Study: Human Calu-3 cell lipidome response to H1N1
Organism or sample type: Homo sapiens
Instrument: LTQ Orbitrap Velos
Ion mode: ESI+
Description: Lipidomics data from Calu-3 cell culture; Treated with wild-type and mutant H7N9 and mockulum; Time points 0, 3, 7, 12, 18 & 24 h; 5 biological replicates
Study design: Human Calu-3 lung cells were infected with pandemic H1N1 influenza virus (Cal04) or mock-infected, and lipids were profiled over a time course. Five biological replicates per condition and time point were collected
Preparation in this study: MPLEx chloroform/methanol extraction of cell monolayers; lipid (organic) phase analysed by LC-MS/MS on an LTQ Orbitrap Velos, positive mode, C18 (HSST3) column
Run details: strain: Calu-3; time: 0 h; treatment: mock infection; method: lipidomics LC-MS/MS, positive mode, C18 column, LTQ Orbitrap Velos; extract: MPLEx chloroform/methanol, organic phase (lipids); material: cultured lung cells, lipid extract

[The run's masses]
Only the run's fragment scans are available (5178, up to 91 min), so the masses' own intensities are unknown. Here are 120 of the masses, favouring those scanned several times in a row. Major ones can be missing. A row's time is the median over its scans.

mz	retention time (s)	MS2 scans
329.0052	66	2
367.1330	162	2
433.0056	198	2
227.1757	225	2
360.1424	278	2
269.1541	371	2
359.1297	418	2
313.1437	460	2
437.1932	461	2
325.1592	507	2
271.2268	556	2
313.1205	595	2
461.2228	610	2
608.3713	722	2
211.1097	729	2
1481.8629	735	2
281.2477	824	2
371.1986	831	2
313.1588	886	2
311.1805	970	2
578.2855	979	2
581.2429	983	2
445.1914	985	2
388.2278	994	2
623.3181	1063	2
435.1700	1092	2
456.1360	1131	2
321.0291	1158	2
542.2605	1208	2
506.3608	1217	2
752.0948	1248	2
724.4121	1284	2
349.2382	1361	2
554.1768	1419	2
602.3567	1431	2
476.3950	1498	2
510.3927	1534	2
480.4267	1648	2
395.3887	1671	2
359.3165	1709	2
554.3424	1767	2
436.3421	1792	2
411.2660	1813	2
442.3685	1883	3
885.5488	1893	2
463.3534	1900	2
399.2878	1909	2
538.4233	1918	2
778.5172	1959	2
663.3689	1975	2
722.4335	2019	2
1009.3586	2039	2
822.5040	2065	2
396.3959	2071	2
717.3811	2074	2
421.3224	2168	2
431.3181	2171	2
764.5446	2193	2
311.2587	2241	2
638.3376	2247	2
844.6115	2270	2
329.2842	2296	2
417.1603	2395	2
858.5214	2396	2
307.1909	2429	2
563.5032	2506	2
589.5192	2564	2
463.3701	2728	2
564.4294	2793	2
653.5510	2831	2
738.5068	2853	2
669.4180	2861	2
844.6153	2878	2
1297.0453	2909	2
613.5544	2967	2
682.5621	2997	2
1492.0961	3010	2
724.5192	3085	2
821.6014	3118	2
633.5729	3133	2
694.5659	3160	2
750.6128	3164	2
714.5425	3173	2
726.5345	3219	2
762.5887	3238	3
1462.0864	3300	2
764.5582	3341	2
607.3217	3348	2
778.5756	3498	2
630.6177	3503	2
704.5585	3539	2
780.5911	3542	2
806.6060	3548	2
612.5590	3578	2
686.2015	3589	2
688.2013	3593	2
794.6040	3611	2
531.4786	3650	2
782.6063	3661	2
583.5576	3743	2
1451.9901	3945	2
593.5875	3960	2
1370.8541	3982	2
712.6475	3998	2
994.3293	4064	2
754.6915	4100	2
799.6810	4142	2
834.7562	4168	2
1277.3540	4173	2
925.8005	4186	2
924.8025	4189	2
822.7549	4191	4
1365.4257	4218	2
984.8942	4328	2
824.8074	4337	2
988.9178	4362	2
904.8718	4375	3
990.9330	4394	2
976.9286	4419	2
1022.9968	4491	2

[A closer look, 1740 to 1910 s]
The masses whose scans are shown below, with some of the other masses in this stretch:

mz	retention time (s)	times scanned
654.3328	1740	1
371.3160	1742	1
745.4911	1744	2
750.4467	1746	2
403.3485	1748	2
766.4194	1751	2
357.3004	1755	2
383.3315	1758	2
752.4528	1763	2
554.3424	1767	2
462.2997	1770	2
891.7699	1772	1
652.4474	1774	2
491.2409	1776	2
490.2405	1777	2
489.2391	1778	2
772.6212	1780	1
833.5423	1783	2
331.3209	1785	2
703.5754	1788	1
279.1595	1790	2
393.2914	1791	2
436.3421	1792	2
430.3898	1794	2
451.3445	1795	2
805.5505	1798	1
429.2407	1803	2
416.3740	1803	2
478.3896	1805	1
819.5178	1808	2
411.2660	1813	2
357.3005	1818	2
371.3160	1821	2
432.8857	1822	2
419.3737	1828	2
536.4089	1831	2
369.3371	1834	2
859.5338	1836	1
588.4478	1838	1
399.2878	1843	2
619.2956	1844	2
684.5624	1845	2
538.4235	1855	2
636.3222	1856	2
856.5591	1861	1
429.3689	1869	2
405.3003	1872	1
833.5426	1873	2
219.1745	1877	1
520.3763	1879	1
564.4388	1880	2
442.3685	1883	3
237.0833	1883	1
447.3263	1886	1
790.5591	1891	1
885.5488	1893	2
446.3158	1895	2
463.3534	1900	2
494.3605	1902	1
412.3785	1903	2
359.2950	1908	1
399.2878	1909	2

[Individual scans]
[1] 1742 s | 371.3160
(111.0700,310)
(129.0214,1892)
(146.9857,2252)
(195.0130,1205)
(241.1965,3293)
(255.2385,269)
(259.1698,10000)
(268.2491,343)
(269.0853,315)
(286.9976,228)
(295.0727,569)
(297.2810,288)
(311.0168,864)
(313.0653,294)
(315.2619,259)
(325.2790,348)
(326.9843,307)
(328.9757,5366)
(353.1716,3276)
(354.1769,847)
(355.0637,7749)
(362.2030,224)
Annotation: Composition C22H43O4+; not identified further. A better scan would help confirm this. Much of the strong signal is not assigned to this ion.

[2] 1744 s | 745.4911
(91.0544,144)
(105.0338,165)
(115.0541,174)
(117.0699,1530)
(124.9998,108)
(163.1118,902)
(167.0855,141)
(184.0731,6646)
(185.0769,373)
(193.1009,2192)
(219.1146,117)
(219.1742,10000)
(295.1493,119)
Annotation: Fragments with one fitting formula: 163.1118 C11H15O+, 117.0699 C9H9+. Candidate ion formulas, none certain: C42H70N2O7P+ 0.19.

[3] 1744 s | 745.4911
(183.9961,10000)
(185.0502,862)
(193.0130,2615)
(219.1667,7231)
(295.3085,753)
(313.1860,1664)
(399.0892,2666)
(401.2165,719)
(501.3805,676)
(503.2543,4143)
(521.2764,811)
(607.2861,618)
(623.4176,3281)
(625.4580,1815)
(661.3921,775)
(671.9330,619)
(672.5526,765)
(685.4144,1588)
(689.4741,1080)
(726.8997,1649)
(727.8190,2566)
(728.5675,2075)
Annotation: Ion formula probably C44H65N4O6+. Another ion of the same compound would help confirm this.

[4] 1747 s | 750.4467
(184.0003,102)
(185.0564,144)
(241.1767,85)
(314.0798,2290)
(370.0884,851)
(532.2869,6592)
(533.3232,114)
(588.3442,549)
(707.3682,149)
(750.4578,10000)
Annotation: Ion formula probably C44H61N3NaO6+. A better scan would help confirm this.

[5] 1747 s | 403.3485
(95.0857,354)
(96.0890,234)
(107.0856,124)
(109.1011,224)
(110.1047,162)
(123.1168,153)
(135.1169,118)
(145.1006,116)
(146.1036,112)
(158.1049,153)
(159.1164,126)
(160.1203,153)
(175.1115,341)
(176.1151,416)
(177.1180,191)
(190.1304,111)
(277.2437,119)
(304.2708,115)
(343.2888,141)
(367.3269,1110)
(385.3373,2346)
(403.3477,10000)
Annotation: Neutral losses: H2O to 385.3373, 2 H2O to 367.3269. Fragments with one fitting formula: 159.1164 C12H15+, 135.1169 C10H15+, 123.1168 C9H15+, 109.1011 C8H13+, 107.0856 C8H11+, 95.0857 C7H11+.

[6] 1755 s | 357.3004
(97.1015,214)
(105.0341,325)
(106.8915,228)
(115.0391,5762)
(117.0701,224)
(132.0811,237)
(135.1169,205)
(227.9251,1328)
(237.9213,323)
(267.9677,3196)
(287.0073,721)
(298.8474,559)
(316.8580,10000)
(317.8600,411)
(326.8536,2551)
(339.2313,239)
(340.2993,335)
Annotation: Ion formula probably C21H41O4+. Much of the strong signal is not assigned to this ion.

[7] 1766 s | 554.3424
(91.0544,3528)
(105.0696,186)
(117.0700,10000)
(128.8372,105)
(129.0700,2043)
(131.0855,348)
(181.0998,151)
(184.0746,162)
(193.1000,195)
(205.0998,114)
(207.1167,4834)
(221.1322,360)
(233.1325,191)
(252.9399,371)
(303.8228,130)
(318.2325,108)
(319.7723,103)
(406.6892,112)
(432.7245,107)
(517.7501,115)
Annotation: Fragments with one fitting formula: 129.0700 C10H9+, 117.0700 C9H9+, 91.0544 C7H7+. Often a marker: 91.0544 (benzyl or tropylium); isomers are possible.

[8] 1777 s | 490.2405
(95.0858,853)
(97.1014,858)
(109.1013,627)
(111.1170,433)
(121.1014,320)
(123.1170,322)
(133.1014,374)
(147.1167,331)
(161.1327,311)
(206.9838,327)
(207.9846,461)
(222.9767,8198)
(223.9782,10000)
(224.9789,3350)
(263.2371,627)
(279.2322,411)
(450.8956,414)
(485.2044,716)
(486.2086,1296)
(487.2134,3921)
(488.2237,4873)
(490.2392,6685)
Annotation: Fragments with one fitting formula: 109.1013 C8H13+, 97.1014 C7H13+, 95.0858 C7H11+.

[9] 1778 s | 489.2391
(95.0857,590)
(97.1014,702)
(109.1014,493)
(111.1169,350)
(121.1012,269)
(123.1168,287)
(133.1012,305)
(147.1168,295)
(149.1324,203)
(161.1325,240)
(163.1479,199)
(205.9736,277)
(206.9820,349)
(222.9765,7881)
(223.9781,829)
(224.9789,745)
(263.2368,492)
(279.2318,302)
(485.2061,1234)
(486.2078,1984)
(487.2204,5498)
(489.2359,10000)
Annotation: Fragments with one fitting formula: 109.1014 C8H13+, 97.1014 C7H13+, 95.0857 C7H11+.

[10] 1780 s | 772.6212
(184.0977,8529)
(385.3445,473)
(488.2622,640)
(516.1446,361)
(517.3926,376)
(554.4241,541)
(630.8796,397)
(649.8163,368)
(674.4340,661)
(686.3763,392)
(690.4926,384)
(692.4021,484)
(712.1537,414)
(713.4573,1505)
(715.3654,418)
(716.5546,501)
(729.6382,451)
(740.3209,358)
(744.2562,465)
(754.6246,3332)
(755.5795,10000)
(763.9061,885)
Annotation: Ion formula probably C44H87NO7P+.

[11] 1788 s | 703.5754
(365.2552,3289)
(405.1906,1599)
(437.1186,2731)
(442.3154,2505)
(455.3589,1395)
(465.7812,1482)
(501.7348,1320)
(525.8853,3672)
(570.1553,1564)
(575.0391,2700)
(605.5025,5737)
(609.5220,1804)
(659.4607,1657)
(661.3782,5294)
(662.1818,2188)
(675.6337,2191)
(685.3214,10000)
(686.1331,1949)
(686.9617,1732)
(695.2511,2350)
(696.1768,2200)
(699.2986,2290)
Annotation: Ion formula probably C39H80N2O6P+.

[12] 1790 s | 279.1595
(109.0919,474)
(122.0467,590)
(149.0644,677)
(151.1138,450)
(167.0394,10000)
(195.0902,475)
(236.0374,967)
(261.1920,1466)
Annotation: Composition C16H23O4+; not identified further. A better scan would help confirm this. Much of the strong signal is not assigned to this ion.

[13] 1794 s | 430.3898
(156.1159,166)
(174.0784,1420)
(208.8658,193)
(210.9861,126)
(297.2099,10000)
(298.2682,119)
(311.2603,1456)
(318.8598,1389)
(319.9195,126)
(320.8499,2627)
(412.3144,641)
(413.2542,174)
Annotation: Composition C25H52NO4+; not identified further. A better scan would help confirm this. Much of the strong signal is not assigned to this ion.

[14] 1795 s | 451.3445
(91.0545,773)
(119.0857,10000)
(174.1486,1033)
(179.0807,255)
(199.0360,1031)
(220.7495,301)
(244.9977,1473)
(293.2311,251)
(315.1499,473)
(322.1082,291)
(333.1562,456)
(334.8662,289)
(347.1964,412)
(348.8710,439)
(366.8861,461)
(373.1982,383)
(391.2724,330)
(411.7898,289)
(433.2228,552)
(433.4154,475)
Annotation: Fragments with one fitting formula: 119.0857 C9H11+, 91.0545 C7H7+.

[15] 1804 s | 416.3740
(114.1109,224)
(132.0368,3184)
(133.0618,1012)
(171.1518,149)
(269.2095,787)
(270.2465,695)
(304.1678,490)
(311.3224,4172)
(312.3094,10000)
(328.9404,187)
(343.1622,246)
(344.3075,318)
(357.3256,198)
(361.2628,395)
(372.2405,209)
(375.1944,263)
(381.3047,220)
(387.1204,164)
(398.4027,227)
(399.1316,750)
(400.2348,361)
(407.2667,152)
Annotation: Composition C24H50NO4+; not identified further. A better scan would help confirm this.

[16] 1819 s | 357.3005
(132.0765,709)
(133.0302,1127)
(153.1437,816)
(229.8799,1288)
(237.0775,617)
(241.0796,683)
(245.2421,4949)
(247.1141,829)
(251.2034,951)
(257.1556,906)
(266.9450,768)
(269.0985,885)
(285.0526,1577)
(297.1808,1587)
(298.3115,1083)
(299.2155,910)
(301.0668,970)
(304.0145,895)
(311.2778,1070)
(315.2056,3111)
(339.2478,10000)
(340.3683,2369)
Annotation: Composition C21H41O4+; not identified further. A better scan would help confirm this.

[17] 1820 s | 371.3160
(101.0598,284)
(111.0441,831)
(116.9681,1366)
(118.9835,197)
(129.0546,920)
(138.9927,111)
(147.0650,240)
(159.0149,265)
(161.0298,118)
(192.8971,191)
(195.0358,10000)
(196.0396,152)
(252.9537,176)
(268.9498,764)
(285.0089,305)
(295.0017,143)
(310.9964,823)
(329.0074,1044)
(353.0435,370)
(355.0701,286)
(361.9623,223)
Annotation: Composition C22H43O4+; not identified further. A better scan would help confirm this. Much of the strong signal is not assigned to this ion.

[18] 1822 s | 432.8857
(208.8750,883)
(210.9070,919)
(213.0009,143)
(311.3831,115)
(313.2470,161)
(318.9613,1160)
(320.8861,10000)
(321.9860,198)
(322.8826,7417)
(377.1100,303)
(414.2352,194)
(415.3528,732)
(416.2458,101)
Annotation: Reads as inorganic or metal-containing ion. A better scan would help confirm this. Estimated probability 0.78.

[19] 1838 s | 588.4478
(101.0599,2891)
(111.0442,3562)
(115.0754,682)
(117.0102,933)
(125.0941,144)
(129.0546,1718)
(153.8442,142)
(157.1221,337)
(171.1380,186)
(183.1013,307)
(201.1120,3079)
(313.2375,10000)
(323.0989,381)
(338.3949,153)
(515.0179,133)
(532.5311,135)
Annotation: C32H62NO8+; most likely C32H58O8 as [M+NH4]+. No structure assigned. Estimated probability 0.96.
Fragment ions:
- 101.0599 = C5H9O2+
- 111.0442 = C6H7O2+
- 115.0754 = C6H11O2+
- 129.0546 = C6H9O3+
- 201.1120 = C10H17O4+
- 313.2375 = C18H33O4+

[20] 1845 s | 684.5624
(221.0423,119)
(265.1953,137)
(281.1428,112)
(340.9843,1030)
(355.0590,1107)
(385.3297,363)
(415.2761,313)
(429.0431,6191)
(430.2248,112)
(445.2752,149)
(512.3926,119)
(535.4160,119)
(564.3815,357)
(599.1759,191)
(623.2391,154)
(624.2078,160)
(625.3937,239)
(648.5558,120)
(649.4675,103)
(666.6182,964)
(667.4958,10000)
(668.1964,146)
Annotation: Reads as siloxane background ion. A better scan would help confirm this. Estimated probability 0.93.

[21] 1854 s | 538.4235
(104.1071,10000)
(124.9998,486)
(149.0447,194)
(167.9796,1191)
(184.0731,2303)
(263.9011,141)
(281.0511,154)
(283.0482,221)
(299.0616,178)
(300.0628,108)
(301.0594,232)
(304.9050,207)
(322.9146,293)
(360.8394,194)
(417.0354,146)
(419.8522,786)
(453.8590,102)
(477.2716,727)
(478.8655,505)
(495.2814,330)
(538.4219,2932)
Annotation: C28H61NO6P+; most likely C28H60NO6P as [M+H]+. No structure assigned. Estimated probability 0.97.
Fragment ions:
- 104.1071 = C5H14NO+
- 124.9998 = C2H6O4P+
- 184.0731 = C5H15NO4P+
- 538.4219 = C28H61NO6P+ (precursor)

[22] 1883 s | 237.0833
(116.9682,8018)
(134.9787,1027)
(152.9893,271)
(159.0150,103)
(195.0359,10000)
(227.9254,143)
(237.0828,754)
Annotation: Reads as inorganic or metal-containing ion. Estimated probability 0.93.

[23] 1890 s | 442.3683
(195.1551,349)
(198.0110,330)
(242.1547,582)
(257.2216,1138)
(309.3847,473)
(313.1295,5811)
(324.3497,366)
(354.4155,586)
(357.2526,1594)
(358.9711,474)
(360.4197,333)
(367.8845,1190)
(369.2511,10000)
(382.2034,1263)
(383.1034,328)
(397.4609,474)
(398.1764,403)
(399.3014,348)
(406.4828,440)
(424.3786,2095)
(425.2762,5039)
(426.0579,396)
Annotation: Ion formula probably C29H48NO2+. A better scan would help confirm this. Much of the strong signal is not assigned to this ion.

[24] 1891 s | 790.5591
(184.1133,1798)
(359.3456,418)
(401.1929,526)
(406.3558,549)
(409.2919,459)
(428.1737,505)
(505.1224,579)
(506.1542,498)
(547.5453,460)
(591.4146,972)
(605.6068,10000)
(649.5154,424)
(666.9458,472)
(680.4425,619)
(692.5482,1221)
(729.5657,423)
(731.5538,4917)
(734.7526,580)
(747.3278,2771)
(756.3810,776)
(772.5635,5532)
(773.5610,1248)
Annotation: Ion formula probably C42H81NO10P+.

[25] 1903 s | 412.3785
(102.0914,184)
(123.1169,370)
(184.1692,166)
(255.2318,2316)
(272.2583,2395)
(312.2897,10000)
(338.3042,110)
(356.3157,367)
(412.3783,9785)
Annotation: C25H50NO3+; most likely C25H49NO3 as [M+H]+. No structure assigned. Estimated probability 0.89. Likely class: Fatty Acyls.
Fragment ions:
- 255.2318 = C16H31O2+ loss of C9H19NO
- 272.2583 = C16H34NO2+ loss of C9H16O
- 312.2897 = C19H38NO2+ loss of C6H12O
- 412.3783 = C25H50NO3+ (precursor)
Possible structures for C25H49NO3 [M+H]+ (probability):
- CCCCCCCCCCCCCC(=O)OCCN1C(C)(C)CC(O)CC1(C)C (in silico) (0.18)
- something else (0.82)

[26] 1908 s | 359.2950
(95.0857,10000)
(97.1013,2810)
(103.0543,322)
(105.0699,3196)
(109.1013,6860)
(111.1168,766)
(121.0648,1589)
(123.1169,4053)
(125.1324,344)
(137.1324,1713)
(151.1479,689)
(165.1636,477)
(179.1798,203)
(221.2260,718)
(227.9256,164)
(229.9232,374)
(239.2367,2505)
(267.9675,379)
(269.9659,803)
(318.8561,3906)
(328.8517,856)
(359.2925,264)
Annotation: Composition C24H39O2+; not identified further. Estimated probability 0.99.
Fragment ions:
- 95.0857 = C7H11+
- 97.1013 = C7H13+
- 105.0699 = C8H9+
- 109.1013 = C8H13+
- 111.1168 = C8H15+
- 121.0648 = C8H9O+
- 123.1169 = C9H15+
- 137.1324 = C10H17+
- 151.1479 = C11H19+
- 165.1636 = C12H21+ loss of C12H18O2
- 221.2260 = C16H29+ loss of C8H10O2
- 239.2367 = C16H31O+ loss of C8H8O
- 359.2925 = C24H39O2+ (precursor)
Possible structures (probability):
- 1-Phenyloctadecane-1,3-dione, CCCCCCCCCCCCCCCC(=O)CC(=O)c1ccccc1 as [M+H]+ (0.13)
- [(2R)-2-hydroxy-2-phenylethyl] hexadecanoate, CCCCCCCCCCCCCCCC(=O)OCC(O)c1ccccc1 as [M+H-H2O]+ (0.04)
- (4-ethenylphenyl) hexadecanoate, C=Cc1ccc(OC(=O)CCCCCCCCCCCCCCC)cc1 as [M+H]+ (0.03)
- [(Z)-2-phenylethenyl] hexadecanoate, CCCCCCCCCCCCCCCC(=O)OC=Cc1ccccc1 as [M+H]+ (in silico) (0.03)
- something else (0.77)

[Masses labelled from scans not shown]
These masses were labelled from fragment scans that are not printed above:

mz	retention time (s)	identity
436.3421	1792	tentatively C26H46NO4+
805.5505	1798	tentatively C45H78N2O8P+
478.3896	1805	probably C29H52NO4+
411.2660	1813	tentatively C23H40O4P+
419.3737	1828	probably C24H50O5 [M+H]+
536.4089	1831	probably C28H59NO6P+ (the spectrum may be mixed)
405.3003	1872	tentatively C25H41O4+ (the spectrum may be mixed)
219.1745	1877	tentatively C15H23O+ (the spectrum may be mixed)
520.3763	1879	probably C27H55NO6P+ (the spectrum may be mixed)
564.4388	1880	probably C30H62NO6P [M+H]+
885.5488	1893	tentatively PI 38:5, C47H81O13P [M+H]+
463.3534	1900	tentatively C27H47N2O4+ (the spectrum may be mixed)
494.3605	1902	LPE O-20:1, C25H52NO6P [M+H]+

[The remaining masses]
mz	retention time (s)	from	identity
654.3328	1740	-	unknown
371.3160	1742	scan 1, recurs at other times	probably C22H43O4+ (the spectrum may be mixed) (perhaps background, or a peak's tail)
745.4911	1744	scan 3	tentatively C44H65N4O6+
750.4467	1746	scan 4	tentatively C44H61N3NaO6+
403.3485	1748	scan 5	unknown
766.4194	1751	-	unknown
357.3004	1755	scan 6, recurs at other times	tentatively C21H41O4+ (the spectrum may be mixed) (perhaps background, or a peak's tail)
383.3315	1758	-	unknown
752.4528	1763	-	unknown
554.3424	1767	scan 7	unknown
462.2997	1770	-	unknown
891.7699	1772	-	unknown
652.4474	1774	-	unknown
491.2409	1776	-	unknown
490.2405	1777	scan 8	unknown
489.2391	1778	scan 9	unknown
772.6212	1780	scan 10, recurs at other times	tentatively C44H87NO7P+ (perhaps background, or a peak's tail)
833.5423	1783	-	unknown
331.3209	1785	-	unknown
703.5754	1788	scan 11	tentatively C39H80N2O6P+
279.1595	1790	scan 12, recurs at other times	probably C16H23O4+ (the spectrum may be mixed) (perhaps background, or a peak's tail)
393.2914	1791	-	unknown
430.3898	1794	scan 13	probably C25H52NO4+ (the spectrum may be mixed)
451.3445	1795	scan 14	unknown
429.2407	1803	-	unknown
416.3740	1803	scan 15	probably C24H50NO4+
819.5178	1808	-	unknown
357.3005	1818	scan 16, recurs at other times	probably C21H41O4+ (perhaps background, or a peak's tail)
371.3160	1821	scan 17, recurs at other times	probably C22H43O4+ (the spectrum may be mixed) (perhaps background, or a peak's tail)
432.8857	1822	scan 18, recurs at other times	probably an inorganic or metal-containing ion (perhaps background, or a peak's tail)
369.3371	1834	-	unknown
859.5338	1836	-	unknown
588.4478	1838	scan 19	probably C32H58O8 [M+NH4]+
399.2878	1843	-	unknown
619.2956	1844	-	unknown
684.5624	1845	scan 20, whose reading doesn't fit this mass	unknown
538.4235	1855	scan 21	probably C28H60NO6P [M+H]+
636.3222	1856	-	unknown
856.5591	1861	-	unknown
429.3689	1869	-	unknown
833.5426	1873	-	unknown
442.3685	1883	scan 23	tentatively C29H48NO2+ (the spectrum may be mixed)
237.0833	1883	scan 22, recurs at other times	probably an inorganic or metal-containing ion (perhaps background, or a peak's tail)
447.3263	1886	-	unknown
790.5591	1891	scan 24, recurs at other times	tentatively C42H81NO10P+ (perhaps background, or a peak's tail)
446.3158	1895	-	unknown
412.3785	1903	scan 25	probably C25H49NO3 [M+H]+
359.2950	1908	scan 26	C24H39O2+
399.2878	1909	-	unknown